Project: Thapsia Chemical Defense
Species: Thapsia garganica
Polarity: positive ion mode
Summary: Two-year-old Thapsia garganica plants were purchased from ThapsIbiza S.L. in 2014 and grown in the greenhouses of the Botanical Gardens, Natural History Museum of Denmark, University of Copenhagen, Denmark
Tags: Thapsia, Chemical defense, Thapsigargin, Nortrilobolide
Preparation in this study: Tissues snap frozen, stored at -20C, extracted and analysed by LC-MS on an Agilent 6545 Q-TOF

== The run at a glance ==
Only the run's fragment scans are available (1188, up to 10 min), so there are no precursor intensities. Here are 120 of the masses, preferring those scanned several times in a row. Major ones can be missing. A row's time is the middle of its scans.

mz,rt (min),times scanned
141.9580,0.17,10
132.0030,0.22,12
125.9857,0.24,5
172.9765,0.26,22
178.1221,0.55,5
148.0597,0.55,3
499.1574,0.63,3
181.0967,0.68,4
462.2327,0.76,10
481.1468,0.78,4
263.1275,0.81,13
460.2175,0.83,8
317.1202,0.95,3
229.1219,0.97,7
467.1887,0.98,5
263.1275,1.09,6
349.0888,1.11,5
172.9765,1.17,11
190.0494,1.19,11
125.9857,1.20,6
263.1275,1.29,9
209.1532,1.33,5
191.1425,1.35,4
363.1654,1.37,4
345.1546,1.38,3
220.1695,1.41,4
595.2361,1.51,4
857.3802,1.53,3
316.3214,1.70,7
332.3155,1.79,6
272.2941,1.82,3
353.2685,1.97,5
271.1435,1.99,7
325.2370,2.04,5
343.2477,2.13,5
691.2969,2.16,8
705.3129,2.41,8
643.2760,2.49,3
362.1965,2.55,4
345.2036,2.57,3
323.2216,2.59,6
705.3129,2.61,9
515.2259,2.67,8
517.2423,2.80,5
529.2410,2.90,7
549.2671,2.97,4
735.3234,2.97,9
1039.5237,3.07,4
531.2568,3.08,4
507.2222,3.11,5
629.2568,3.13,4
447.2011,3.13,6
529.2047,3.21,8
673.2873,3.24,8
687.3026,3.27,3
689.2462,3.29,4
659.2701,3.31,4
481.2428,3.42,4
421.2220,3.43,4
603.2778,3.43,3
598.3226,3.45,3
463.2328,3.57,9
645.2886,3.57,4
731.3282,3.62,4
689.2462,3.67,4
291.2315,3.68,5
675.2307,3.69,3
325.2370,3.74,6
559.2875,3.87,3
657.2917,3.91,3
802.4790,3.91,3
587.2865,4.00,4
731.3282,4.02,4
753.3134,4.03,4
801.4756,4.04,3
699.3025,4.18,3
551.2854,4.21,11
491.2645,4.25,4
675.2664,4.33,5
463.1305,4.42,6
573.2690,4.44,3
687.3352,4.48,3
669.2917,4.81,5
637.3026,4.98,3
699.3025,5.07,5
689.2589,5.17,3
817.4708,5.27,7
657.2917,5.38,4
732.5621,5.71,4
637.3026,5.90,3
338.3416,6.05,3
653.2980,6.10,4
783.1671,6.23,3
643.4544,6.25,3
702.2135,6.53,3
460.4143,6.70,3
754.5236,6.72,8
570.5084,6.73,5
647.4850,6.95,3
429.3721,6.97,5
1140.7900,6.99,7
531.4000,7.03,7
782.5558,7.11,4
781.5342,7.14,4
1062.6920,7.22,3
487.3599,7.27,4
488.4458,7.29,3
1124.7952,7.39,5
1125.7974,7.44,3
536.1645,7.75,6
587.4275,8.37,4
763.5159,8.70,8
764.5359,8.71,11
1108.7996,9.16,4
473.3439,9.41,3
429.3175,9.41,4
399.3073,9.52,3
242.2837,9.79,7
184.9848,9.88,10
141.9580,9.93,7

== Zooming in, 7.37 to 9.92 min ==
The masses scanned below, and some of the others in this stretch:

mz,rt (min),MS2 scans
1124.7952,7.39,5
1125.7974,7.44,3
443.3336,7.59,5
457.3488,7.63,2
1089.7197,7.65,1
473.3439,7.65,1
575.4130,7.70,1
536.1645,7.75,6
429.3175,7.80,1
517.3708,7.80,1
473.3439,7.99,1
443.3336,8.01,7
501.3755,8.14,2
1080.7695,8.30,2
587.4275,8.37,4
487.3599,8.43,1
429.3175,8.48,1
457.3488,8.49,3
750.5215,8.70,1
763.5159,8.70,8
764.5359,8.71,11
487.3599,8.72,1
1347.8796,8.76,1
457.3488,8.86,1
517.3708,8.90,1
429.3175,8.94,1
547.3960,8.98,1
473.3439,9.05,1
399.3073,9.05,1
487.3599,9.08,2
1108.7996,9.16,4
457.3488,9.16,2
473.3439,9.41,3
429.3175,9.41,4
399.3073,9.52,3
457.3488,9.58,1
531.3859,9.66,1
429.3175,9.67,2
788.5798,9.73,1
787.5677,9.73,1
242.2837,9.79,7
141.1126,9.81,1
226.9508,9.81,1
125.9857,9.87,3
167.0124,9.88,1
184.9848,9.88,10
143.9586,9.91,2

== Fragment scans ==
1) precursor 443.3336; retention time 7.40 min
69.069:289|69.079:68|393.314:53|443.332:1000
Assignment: Tentative composition C23H48NaO6+. This scan alone may not settle the call. (p = 0.69).
Assigned peaks:
- 443.332 = precursor
- 69.069 = C5H9+

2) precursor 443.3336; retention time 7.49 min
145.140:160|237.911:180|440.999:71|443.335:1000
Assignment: Tentative composition C23H48NaO6+. This scan alone may not settle the call.

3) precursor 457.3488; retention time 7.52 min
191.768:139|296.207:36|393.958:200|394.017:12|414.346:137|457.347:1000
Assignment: Tentative composition C24H50NaO6+. This scan alone may not settle the call.

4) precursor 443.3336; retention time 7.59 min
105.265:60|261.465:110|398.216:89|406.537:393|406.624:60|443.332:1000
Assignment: Tentative composition C23H48NaO6+. This scan alone may not settle the call.

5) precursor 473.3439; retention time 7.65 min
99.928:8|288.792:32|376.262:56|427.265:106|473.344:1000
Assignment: Tentative composition C24H50NaO7+. This scan alone may not settle the call.

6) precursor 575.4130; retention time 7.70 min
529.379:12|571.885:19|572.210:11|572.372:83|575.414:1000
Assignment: Tentative composition C29H60NaO9+. Another ion of the same compound would help confirm this.

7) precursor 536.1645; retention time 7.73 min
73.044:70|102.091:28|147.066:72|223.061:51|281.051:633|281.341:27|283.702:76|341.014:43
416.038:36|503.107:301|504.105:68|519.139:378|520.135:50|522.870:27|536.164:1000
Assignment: Likely siloxane background ion. (p = 0.95)

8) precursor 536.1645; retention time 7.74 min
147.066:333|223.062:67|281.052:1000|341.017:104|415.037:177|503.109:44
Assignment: Likely siloxane background ion. (p = 0.95)

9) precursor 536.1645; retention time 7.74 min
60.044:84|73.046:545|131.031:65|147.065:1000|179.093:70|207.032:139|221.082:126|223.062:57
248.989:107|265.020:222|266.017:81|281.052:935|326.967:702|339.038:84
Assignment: Likely siloxane background ion. (p = 0.95)

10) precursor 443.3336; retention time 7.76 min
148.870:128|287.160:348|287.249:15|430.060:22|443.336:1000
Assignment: Tentative composition C23H48NaO6+. This scan alone may not settle the call.

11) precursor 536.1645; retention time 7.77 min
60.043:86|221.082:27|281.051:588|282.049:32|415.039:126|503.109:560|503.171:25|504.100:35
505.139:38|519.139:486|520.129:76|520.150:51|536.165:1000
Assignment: Likely siloxane background ion. (p = 0.95)

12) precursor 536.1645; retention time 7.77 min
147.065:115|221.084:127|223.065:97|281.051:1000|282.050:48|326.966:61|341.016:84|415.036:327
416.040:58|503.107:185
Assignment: Likely siloxane background ion. (p = 0.95)

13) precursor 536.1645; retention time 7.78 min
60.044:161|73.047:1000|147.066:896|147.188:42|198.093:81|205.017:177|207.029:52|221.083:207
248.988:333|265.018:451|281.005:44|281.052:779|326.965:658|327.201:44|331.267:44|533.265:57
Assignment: Likely siloxane background ion. (p = 0.95)

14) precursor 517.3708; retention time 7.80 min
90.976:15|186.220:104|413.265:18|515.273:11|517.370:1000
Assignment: Tentative composition C26H54NaO8+. Another ion of the same compound would help confirm this.

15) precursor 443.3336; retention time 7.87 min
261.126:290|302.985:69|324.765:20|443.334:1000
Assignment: Tentative composition C23H48NaO6+. This scan alone may not settle the call.

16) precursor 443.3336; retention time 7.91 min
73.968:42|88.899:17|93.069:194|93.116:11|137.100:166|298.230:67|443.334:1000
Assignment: Tentative composition C23H48NaO6+. This scan alone may not settle the call.

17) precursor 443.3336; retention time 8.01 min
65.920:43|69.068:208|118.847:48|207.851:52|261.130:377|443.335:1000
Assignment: Tentative composition C23H48NaO6+. This scan alone may not settle the call. (p = 0.88).
Assigned peaks:
- 443.335 = precursor
- 261.130 = C10H22NaO6+
Ranked candidates for C23H48O6 [M+Na]+:
- 2-[2-[2-[2-(2-tridecoxyethoxy)ethoxy]ethoxy]ethoxy]ethanol, CCCCCCCCCCCCCOCCOCCOCCOCCOCCO: 14%
- CCCCCCCCC(CCCC)OCCOCCOCCOCCOCCO: 7%
- CCCCCCCC(CCCCC)OCCOCCOCCOCCOCCO: 5%
- CC(C)CCCCCCCCCCOCCOCCOCCOCCOCCO: 4%
- CCCCCCCCCC(CCC)OCCOCCOCCOCCOCCO: 3%
- not listed: 67%

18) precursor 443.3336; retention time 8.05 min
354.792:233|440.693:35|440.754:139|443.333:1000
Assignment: Tentative composition C23H48NaO6+. This scan alone may not settle the call.

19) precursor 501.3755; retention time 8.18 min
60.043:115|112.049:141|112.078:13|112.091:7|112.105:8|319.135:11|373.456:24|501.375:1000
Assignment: Tentatively 3,6,9,12,15,18-Hexaoxadotriacontan-1-ol, CCCCCCCCCCCCCCOCCOCCOCCOCCOCCOCCO or a related isomer (C26H54O7, [M+Na]+). This scan alone may not settle the call. (p = 0.64)

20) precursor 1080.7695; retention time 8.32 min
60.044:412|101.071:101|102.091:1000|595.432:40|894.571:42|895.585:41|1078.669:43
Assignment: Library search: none. Formula: undetermined. Small ions: 101.071 C4H9N2O+, 60.044 C2H6NO+.

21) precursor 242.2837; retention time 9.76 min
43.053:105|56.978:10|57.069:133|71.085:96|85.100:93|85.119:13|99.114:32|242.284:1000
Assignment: Composition C16H36N+; not identified further. (p = 1.00).
Assigned peaks:
- 242.284 = precursor
- 85.100 = C6H13+
- 71.085 = C5H11+
- 57.069 = C4H9+
- 43.053 = C3H7+

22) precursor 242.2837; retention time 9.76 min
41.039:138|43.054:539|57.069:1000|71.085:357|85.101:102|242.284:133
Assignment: Composition C16H36N+; not identified further. (p = 1.00).
Assigned peaks:
- 242.284 = precursor
- 85.101 = C6H13+
- 71.085 = C5H11+
- 57.069 = C4H9+
- 43.054 = C3H7+
- 41.039 = C3H5+

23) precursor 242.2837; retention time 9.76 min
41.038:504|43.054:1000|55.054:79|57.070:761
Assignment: Composition C16H36N+; not identified further. (p = 1.00). Class: Organonitrogen compounds.
Assigned peaks:
- 57.070 = C4H9+
- 55.054 = C4H7+
- 43.054 = C3H7+
- 41.038 = C3H5+

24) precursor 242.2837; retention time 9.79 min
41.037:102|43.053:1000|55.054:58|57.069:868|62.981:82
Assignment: Composition C16H36N+; not identified further. (p = 1.00). Class: Organonitrogen compounds.
Assigned peaks:
- 57.069 = C4H9+
- 55.054 = C4H7+
- 43.053 = C3H7+

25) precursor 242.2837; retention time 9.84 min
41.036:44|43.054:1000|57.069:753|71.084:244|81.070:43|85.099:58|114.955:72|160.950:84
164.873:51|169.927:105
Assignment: Composition C16H36N+; not identified further. (p = 1.00). Class: Organonitrogen compounds.
Assigned peaks:
- 71.084 = C5H11+
- 57.069 = C4H9+
- 43.054 = C3H7+

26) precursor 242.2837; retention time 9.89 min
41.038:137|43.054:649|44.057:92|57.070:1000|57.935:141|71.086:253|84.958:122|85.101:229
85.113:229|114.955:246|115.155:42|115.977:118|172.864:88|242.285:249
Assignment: Composition C16H36N+; not identified further. (p = 1.00).
Assigned peaks:
- 242.285 = precursor
- 85.101 = C6H13+
- 71.086 = C5H11+
- 57.070 = C4H9+
- 43.054 = C3H7+
- 41.038 = C3H5+

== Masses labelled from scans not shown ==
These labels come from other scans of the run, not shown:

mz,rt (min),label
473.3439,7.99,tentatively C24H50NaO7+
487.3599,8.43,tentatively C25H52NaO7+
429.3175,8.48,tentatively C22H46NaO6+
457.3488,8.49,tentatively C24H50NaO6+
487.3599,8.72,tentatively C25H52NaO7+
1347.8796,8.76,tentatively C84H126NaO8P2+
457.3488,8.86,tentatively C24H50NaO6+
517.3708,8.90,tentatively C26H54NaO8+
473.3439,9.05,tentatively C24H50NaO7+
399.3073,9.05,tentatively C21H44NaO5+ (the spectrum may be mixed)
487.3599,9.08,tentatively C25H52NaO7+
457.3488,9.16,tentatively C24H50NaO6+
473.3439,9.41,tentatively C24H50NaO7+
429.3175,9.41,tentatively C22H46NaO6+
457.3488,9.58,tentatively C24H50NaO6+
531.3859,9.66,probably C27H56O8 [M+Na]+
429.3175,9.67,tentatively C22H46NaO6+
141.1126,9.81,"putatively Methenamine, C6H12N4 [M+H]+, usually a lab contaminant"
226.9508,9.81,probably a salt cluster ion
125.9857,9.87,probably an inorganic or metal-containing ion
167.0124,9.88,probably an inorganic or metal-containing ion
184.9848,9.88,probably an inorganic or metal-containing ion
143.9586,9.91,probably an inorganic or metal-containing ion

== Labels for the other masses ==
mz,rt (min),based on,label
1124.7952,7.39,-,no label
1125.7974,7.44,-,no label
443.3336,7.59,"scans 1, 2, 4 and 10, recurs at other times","tentatively C23H48NaO6+ (perhaps background, or a peak's tail)"
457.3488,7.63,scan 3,tentatively C24H50NaO6+
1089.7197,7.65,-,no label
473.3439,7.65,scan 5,tentatively C24H50NaO7+
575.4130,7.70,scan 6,tentatively C29H60NaO9+
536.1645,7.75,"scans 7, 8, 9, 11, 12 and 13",probably a siloxane background ion
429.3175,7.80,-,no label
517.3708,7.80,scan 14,tentatively C26H54NaO8+
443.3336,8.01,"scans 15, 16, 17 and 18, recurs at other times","tentatively C23H48NaO6+ (perhaps background, or a peak's tail)"
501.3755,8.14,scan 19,"tentatively 3,6,9,12,15,18-Hexaoxadotriacontan-1-ol or an isomer, C26H54O7 [M+Na]+, usually a lab contaminant"
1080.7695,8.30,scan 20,no label
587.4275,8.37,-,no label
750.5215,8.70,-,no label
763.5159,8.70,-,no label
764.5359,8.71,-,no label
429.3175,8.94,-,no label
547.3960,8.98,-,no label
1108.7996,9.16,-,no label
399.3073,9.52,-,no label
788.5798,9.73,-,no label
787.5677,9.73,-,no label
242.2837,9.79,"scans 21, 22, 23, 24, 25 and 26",C16H36N+